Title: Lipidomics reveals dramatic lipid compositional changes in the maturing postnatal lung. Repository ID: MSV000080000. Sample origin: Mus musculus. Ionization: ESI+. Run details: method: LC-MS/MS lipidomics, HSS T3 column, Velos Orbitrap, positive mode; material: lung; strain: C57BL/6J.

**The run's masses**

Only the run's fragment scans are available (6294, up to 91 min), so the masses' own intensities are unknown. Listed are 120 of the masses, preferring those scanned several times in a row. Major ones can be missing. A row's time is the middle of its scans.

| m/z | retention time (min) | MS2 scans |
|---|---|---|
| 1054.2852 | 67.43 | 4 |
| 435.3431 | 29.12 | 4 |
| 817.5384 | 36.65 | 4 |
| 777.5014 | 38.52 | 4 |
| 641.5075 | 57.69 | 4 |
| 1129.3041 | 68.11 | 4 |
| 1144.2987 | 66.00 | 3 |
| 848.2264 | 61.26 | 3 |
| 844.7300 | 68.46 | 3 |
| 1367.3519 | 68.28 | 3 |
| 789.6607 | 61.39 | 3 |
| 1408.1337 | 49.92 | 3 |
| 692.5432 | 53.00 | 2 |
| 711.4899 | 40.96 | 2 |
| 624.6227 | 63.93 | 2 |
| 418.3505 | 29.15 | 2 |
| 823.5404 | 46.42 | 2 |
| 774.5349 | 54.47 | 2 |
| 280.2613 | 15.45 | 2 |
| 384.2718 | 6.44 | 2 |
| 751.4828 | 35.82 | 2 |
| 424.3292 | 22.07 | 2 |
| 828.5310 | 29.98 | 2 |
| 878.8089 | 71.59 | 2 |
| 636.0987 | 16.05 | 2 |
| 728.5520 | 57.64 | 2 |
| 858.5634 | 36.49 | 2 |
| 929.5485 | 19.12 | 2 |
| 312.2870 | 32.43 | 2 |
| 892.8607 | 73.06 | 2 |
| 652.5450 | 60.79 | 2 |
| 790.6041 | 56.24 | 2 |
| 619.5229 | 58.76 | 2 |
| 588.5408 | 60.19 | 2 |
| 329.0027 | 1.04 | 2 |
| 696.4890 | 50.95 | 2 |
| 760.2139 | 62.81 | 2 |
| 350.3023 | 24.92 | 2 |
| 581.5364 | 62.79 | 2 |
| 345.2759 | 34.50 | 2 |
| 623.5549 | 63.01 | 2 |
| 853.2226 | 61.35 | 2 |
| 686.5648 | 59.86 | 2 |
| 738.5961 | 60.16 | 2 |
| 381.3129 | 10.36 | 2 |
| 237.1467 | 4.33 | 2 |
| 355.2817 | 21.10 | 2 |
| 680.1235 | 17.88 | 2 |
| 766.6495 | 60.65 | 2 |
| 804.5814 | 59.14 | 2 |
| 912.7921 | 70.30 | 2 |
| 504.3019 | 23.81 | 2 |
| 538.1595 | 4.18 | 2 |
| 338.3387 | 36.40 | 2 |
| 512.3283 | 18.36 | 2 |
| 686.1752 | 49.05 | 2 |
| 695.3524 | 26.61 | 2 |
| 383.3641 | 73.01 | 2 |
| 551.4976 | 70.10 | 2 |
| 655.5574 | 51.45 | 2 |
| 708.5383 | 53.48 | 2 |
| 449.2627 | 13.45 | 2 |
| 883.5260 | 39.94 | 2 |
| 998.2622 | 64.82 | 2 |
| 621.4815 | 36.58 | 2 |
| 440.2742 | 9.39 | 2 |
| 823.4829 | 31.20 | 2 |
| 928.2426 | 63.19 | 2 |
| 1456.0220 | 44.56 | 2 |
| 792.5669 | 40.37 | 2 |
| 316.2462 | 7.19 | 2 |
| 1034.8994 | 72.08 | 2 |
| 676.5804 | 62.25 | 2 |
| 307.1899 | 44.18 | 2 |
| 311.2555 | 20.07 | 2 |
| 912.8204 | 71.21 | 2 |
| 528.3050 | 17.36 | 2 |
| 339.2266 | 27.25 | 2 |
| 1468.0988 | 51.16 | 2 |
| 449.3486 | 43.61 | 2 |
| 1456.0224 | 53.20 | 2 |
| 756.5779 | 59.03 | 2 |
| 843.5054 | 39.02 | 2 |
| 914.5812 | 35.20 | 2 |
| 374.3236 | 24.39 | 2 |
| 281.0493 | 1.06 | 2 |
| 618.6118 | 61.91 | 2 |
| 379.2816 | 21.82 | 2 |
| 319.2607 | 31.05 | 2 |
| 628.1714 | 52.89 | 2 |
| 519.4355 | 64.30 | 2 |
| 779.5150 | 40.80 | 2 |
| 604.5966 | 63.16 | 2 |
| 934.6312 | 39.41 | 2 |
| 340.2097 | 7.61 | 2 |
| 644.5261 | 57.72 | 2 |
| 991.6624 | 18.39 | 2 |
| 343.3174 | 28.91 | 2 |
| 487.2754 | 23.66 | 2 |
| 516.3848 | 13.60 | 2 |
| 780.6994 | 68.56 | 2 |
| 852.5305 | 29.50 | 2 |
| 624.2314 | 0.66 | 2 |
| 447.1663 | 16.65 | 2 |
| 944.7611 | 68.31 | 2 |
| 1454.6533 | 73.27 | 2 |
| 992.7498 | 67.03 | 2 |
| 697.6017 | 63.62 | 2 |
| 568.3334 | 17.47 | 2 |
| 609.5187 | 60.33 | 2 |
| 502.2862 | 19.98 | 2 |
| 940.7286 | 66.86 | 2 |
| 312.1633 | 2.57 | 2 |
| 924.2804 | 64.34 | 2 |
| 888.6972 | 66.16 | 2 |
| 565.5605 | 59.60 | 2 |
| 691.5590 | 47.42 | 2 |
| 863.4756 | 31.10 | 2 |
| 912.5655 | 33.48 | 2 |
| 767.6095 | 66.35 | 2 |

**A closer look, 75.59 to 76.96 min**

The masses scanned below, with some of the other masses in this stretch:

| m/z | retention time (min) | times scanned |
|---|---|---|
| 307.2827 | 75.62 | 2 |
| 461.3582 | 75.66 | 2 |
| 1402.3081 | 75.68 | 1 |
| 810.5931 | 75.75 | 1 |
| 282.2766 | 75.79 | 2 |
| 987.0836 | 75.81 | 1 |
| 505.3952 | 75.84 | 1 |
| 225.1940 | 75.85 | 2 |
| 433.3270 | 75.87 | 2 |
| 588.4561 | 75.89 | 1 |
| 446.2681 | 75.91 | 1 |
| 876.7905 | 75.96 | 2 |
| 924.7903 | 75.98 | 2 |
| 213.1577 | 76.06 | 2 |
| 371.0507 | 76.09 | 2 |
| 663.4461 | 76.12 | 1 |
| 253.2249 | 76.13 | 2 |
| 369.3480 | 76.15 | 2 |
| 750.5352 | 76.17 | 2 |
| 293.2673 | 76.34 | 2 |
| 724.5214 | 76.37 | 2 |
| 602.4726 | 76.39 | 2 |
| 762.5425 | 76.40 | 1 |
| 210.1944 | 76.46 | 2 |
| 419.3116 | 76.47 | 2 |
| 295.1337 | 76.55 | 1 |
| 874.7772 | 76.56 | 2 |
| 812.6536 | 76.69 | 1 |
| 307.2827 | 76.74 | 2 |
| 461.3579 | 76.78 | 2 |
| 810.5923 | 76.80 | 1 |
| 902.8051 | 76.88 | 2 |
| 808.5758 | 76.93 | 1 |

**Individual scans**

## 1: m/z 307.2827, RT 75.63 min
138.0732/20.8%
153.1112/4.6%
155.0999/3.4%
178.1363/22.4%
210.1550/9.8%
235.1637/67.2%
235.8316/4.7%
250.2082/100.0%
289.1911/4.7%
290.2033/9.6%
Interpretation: Ion formula C18H35N4+; adduct and structure open. This scan alone may not settle the call. Much of the strong signal is not assigned to this ion.

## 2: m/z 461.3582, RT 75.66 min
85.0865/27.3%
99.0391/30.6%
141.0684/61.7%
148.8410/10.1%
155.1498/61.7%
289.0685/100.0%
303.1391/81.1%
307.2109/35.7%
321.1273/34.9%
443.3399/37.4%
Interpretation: Ion formula C29H49O4+; adduct and structure open. This scan alone may not settle the call. Much of the strong signal is not assigned to this ion.

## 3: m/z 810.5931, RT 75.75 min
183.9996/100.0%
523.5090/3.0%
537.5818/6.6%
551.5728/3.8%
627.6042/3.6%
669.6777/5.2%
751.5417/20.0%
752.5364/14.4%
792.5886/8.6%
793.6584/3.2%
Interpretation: Tentatively the lipid PC 36:1 (C44H86NO8P, [M+Na]+). This ion alone may not settle the call.

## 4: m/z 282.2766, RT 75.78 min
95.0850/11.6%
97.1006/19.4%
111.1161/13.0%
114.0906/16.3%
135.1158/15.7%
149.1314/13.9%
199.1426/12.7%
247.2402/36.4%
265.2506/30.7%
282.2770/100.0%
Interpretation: [M+H]+ of C18H35NO. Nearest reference: FA 18:1 amide; the fit is partial.
Peak assignments:
282.2770 C18H36NO+ precursor
265.2506 C18H33O+ (NH3 lost)
247.2402 C18H31+ (H2O + NH3 lost)
149.1314 C11H17+
135.1158 C10H15+
114.0906 C6H12NO+ (C12H24 lost)
111.1161 C8H15+ (C10H21NO lost)
97.1006 C7H13+ (C11H23NO lost)
95.0850 C7H11+ (C11H25NO lost)

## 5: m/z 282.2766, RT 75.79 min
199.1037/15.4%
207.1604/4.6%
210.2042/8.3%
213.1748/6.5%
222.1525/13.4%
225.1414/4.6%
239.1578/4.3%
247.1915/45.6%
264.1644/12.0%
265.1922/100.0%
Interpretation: Best ion formula, uncertain: C18H36NO+. Much of the strong signal is not assigned to this ion.

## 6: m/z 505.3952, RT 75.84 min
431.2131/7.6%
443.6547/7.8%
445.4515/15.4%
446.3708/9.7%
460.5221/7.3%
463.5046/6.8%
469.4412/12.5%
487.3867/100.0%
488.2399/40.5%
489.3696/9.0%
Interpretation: Best ion formula, uncertain: C30H53N2O4+.
Peak assignments:
487.3867 C30H51N2O3+ (H2O lost)

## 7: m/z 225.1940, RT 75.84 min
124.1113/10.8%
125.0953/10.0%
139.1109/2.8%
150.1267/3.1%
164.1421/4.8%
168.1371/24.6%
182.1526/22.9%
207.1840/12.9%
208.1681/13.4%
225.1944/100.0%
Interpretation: Ion C13H25N2O+, likely [M+H]+ of C13H24N2O; structure open.
Peak assignments:
225.1944 C13H25N2O+ precursor
208.1681 C13H22NO+ (NH3 lost)
207.1840 C13H23N2+ (H2O lost)
182.1526 C11H20NO+ (C2H5N lost)
168.1371 C10H18NO+ (C3H7N lost)
164.1421 C11H18N+ (C2H7NO lost)
150.1267 C10H16N+ (C3H9NO lost)
139.1109 C9H15O+ (C4H10N2 lost)
125.0953 C8H13O+ (C5H12N2 lost)
124.1113 C8H14N+ (C5H11NO lost)

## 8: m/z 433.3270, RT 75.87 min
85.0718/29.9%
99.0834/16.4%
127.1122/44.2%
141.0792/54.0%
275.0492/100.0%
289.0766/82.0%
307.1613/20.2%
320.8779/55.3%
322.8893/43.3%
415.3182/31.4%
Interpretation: Best ion formula, uncertain: C27H45O4+. Much of the strong signal is not assigned to this ion.

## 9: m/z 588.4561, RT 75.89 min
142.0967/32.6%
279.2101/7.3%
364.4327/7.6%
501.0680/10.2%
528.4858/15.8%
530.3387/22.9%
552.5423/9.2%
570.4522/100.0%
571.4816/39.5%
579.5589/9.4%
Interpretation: Best ion formula, uncertain: C36H62NO5+. This scan alone may not settle the call.

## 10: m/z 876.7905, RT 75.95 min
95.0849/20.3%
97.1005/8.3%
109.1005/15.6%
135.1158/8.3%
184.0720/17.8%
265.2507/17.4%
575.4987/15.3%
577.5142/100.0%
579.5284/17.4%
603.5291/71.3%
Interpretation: Lipid: TG 52:2 (C55H102O6, [M+NH4]+).
Peak assignments:
603.5291 C39H71O4+
579.5284 C37H71O4+
577.5142 C37H69O4+
575.4987 C37H67O4+
265.2507 C18H33O+
135.1158 C10H15+
109.1005 C8H13+
97.1005 C7H13+
95.0849 C7H11+

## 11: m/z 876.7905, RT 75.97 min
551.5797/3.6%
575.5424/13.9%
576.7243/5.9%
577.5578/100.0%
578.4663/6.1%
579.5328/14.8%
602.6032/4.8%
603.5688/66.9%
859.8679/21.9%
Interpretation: Best ion formula, uncertain: C55H106NO6+. This scan alone may not settle the call.

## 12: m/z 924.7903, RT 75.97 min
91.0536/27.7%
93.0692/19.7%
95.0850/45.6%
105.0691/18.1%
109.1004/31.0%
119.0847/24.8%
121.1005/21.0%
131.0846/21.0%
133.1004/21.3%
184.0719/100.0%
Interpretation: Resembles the [M+NH4]+ spectrum of TG 53:6 (m/z 882.7545); the precursor differs by +C3H6. So [M+NH4]+ of C59H102O6. Reads as C3H6 more (longer chain). Treat the relationship as a lead only.
Peak assignments:
133.1004 C10H13+
131.0846 C10H11+
121.1005 C9H13+
119.0847 C9H11+
109.1004 C8H13+
105.0691 C8H9+
95.0850 C7H11+
93.0692 C7H9+
91.0536 C7H7+

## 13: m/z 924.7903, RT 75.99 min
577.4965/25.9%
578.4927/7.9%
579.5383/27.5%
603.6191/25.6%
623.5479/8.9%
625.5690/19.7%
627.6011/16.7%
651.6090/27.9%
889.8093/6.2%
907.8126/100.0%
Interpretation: Best ion formula, uncertain: C59H106NO6+. This scan alone may not settle the call.

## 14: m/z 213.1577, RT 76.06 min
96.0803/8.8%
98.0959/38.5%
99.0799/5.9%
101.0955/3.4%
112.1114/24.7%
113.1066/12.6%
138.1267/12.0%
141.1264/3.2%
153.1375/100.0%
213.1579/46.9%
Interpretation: Ion formula C11H21N2O2+; adduct and structure open.
Peak assignments:
213.1579 C11H21N2O2+ precursor
153.1375 C9H17N2+ (C2H4O2 lost)
138.1267 C9H16N+ (C2H5NO2 lost)
113.1066 C6H13N2+ (C5H8O2 lost)
112.1114 C7H14N+ (C4H7NO2 lost)
99.0799 C6H11O+ (C5H10N2O lost)
98.0959 C6H12N+ (C5H9NO2 lost)
96.0803 C6H10N+ (C5H11NO2 lost)

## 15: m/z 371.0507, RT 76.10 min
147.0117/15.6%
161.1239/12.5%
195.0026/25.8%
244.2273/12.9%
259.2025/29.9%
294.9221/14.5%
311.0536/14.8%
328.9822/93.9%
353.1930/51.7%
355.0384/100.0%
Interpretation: Likely metal adduct ion. This scan alone may not settle the call.

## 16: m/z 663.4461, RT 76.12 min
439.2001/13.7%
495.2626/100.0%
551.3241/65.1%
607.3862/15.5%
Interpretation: [M+H]+ of C42H63O4P; probably Tris(2,4-di-tert-butylphenyl)phosphate, CC(C)(C)c1ccc(OP(=O)(Oc2ccc(C(C)(C)C)cc2C(C)(C)C)Oc2ccc(C(C)(C)C)cc2C(C)(C)C)c(C(C)(C)C)c1 or a near isomer. Class: Organic phosphoric acids and derivatives.
Possible structures for C42H63O4P [M+H]+ (probability):
Tris(2,4-di-tert-butylphenyl)phosphate, CC(C)(C)c1ccc(OP(=O)(Oc2ccc(C(C)(C)C)cc2C(C)(C)C)Oc2ccc(C(C)(C)C)cc2C(C)(C)C)c(C(C)(C)C)c1: 40%
tris(3,5-ditert-butylphenyl) phosphate, CC(C)(C)c1cc(OP(=O)(Oc2cc(C(C)(C)C)cc(C(C)(C)C)c2)Oc2cc(C(C)(C)C)cc(C(C)(C)C)c2)cc(C(C)(C)C)c1: 4%
something else: 56%
Peak assignments:
607.3862 C38H56O4P+ (C4H8 lost)
551.3241 C34H48O4P+ (C8H16 lost)
495.2626 C30H40O4P+ (C12H24 lost)
439.2001 C26H32O4P+

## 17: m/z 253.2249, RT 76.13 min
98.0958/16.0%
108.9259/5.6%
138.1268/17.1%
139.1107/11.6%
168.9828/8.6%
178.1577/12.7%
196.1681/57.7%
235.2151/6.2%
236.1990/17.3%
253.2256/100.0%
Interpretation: Ion formula C15H29N2O+; adduct and structure open.
Peak assignments:
253.2256 C15H29N2O+ precursor
236.1990 C15H26NO+ (NH3 lost)
235.2151 C15H27N2+ (H2O lost)
196.1681 C12H22NO+ (C3H7N lost)
178.1577 C12H20N+ (C3H9NO lost)
139.1107 C9H15O+ (C6H14N2 lost)
138.1268 C9H16N+ (C6H13NO lost)
98.0958 C6H12N+ (C9H17NO lost)

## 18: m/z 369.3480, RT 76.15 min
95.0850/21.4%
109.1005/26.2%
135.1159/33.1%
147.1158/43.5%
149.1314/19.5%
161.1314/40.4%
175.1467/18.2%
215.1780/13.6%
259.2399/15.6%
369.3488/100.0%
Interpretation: Ion formula C27H45+; adduct and structure open. Class: Steroids and steroid derivatives.
Peak assignments:
369.3488 C27H45+ precursor
259.2399 C19H31+ (C8H14 lost)
215.1780 C16H23+ (C11H22 lost)
175.1467 C13H19+ (C14H26 lost)
161.1314 C12H17+
149.1314 C11H17+
147.1158 C11H15+
135.1159 C10H15+
109.1005 C8H13+
95.0850 C7H11+

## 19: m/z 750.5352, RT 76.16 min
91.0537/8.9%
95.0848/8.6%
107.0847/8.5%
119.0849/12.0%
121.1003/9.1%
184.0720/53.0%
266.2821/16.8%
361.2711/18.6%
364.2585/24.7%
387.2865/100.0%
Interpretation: Ion formula C43H77NO7P+; adduct and structure open.
Peak assignments:
387.2865 C25H39O3+
364.2585 C18H39NO4P+
361.2711 C23H37O3+
266.2821 C18H36N+
184.0720 C5H15NO4P+
121.1003 C9H13+
119.0849 C9H11+
107.0847 C8H11+
95.0848 C7H11+
91.0537 C7H7+

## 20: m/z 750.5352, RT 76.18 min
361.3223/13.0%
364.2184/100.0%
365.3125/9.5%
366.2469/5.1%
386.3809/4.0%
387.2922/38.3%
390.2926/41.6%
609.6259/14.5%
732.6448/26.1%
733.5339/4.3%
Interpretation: Best ion formula, uncertain: C43H77NO7P+.

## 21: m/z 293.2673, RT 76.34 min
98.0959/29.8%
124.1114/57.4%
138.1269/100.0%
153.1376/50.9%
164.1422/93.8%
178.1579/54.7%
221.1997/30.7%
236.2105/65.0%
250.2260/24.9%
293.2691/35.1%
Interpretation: Ion C17H33N4+, likely [M+H]+ of C17H32N4; structure open.
Peak assignments:
293.2691 C17H33N4+ precursor
250.2260 C15H28N3+ (C2H5N lost)
236.2105 C14H26N3+ (C3H7N lost)
221.1997 C14H25N2+ (C3H8N2 lost)
178.1579 C12H20N+ (C5H13N3 lost)
164.1422 C11H18N+ (C6H15N3 lost)
153.1376 C9H17N2+ (C8H16N2 lost)
138.1269 C9H16N+ (C8H17N3 lost)
124.1114 C8H14N+ (C9H19N3 lost)
98.0959 C6H12N+ (C11H21N3 lost)

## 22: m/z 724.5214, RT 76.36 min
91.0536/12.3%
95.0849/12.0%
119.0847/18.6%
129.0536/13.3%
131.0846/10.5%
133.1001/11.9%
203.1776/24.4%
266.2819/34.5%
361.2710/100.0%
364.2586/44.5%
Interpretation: Ion formula C41H75NO7P+; adduct and structure open. Class: Glycerophospholipids.
Peak assignments:
364.2586 C18H39NO4P+
361.2710 C23H37O3+
266.2819 C18H36N+
203.1776 C15H23+
133.1001 C10H13+
131.0846 C10H11+
129.0536 C6H9O3+
119.0847 C9H11+
95.0849 C7H11+
91.0536 C7H7+

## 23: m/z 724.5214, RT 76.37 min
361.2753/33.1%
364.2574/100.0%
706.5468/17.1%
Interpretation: Best ion formula, uncertain: C41H75NO7P+.
Peak assignments:
364.2574 C18H39NO4P+
361.2753 C26H35N+•

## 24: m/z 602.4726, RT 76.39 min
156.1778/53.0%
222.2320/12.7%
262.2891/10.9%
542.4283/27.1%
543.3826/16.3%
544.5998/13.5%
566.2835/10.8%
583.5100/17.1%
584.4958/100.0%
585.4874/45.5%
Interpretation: Best ion formula, uncertain: C37H64NO5+. This scan alone may not settle the call. Much of the strong signal is not assigned to this ion.

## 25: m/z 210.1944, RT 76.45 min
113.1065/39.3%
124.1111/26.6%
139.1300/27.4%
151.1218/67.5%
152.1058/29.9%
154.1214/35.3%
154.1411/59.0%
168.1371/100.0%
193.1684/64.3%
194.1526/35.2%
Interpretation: Ion formula C12H24N3+; adduct and structure open. This scan alone may not settle the call. Much of the strong signal is not assigned to this ion.

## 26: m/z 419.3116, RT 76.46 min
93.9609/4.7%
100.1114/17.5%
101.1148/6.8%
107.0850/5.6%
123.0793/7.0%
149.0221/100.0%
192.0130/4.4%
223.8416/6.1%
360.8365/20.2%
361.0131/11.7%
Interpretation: Ion C26H43O4+, likely [M+H]+ of C26H42O4; structure open. Class: Benzene and substituted derivatives.
Peak assignments:
149.0221 C8H5O3+
123.0793 C8H11O+
107.0850 C8H11+

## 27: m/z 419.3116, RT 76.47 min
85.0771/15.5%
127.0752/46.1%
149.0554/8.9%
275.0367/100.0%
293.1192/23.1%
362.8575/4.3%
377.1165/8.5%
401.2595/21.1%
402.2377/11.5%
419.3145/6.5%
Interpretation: Best ion formula, uncertain: C26H43O4+. Much of the strong signal is not assigned to this ion.

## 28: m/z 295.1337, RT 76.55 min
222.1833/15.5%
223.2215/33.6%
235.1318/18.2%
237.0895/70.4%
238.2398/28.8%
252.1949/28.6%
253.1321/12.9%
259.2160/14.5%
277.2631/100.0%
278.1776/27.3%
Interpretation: Likely siloxane background ion. This scan alone may not settle the call.

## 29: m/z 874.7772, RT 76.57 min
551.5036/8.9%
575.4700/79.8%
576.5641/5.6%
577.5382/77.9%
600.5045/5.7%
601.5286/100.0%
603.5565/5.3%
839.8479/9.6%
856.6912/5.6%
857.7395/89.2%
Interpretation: Best ion formula, uncertain: C55H104NO6+.

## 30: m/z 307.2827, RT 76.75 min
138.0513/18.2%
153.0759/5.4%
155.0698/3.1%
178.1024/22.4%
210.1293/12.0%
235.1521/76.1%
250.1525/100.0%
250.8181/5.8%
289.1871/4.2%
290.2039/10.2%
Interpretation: Ion formula C18H35N4+; adduct and structure open. This scan alone may not settle the call. Much of the strong signal is not assigned to this ion.

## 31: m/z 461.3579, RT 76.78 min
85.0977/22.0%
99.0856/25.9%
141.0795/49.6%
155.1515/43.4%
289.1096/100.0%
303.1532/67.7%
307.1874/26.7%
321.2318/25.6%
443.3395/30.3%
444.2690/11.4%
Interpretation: Ion formula C29H49O4+; adduct and structure open. This scan alone may not settle the call. Much of the strong signal is not assigned to this ion.

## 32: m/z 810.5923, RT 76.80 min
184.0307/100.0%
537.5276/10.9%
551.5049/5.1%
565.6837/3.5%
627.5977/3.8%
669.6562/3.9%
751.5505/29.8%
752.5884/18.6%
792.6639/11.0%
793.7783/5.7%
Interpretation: Likely the lipid PC 38:4 (C46H85NO8P, [M]+).
Peak assignments:
752.5884 C44H83NO6P+ (C2H2O2 lost)

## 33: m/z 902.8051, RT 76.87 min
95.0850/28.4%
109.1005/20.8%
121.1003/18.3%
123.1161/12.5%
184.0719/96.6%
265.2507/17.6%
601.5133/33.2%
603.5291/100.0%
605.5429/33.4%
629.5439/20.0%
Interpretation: [M+NH4]+ of TG 54:3, C57H104O6 (rule-based lipid annotation).
Peak assignments:
629.5439 C41H73O4+
603.5291 C39H71O4+
601.5133 C39H69O4+
265.2507 C18H33O+
123.1161 C9H15+
121.1003 C9H13+
109.1005 C8H13+
95.0850 C7H11+

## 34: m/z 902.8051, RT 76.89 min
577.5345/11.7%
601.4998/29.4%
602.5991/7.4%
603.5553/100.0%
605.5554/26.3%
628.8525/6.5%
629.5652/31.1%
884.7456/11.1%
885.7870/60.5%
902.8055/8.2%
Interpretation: Ion formula C57H108NO6+; adduct and structure open. Class: Glycerolipids. This scan alone may not settle the call.
Peak assignments:
902.8055 C57H108NO6+ precursor
885.7870 C57H105O6+ (NH3 lost)
629.5652 C38H77O6+
603.5553 C39H73NO3+•

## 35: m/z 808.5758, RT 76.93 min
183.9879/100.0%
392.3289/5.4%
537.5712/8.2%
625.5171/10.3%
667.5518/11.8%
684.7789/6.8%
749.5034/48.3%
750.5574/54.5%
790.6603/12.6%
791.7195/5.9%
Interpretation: Tentatively the lipid PC 36:2 (C44H84NO8P, [M+Na]+).
Peak assignments:
749.5034 C41H75NaO8P+ (C3H9N lost)
625.5171 C41H69O4+
392.3289 C28H42N+

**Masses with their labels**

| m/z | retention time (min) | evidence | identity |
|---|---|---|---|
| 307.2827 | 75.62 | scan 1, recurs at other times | probably C18H35N4+ (the spectrum may be mixed) (perhaps background, or a peak's tail) |
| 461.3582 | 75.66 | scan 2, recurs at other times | probably C29H49O4+ (the spectrum may be mixed) (perhaps background, or a peak's tail) |
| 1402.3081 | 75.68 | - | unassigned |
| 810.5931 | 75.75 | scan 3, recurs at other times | tentatively PC 36:1, C44H86NO8P [M+Na]+ (perhaps background, or a peak's tail) |
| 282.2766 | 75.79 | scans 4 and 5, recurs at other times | tentatively FA 18:1 amide or an isomer, C18H35NO [M+H]+, usually a lab contaminant (perhaps background, or a peak's tail) |
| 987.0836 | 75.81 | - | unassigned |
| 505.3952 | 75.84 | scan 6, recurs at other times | tentatively C30H53N2O4+ (perhaps background, or a peak's tail) |
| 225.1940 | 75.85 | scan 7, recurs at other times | probably C13H24N2O [M+H]+ (perhaps background, or a peak's tail) |
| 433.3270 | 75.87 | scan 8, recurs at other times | tentatively C27H45O4+ (the spectrum may be mixed) (perhaps background, or a peak's tail) |
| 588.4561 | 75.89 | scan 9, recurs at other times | tentatively C36H62NO5+ (perhaps background, or a peak's tail) |
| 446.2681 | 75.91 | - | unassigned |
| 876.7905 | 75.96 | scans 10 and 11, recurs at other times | TG 52:2, C55H102O6 [M+NH4]+ (perhaps background, or a peak's tail) |
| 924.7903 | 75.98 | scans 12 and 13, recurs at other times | probably C59H102O6 [M+NH4]+ (perhaps background, or a peak's tail) |
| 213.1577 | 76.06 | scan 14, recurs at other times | C11H21N2O2+ (perhaps background, or a peak's tail) |
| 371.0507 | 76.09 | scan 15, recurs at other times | probably a metal adduct ion (perhaps background, or a peak's tail) |
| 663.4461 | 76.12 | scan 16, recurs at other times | likely Tris(2,4-di-tert-butylphenyl)phosphate or an isomer, C42H63O4P [M+H]+, usually a lab contaminant (perhaps background, or a peak's tail) |
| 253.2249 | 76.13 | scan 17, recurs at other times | C15H29N2O+ (perhaps background, or a peak's tail) |
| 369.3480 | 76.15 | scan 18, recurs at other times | C27H45+ (perhaps background, or a peak's tail) |
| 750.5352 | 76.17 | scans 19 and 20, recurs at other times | C43H77NO7P+ (perhaps background, or a peak's tail) |
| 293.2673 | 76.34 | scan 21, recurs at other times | probably C17H32N4 [M+H]+ (perhaps background, or a peak's tail) |
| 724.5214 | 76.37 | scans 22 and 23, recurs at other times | C41H75NO7P+ (perhaps background, or a peak's tail) |
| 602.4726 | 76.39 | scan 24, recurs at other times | tentatively C37H64NO5+ (the spectrum may be mixed) (perhaps background, or a peak's tail) |
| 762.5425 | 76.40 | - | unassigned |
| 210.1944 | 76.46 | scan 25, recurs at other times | probably C12H24N3+ (the spectrum may be mixed) (perhaps background, or a peak's tail) |
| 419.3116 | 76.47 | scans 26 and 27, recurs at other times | probably C26H42O4 [M+H]+ (perhaps background, or a peak's tail) |
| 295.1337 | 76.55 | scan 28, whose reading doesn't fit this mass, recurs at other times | unassigned (perhaps background, or a peak's tail) |
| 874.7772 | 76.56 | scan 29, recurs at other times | tentatively C55H104NO6+ (perhaps background, or a peak's tail) |
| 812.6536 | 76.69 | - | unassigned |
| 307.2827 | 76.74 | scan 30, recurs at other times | probably C18H35N4+ (the spectrum may be mixed) (perhaps background, or a peak's tail) |
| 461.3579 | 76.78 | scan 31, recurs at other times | probably C29H49O4+ (the spectrum may be mixed) (perhaps background, or a peak's tail) |
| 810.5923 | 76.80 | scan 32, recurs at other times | likely PC 38:4, C46H85NO8P [M]+ (perhaps background, or a peak's tail) |
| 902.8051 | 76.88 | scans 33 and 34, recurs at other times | TG 54:3, C57H104O6 [M+NH4]+ (perhaps background, or a peak's tail) |
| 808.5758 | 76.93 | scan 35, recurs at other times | tentatively PC 36:2, C44H84NO8P [M+Na]+ (perhaps background, or a peak's tail) |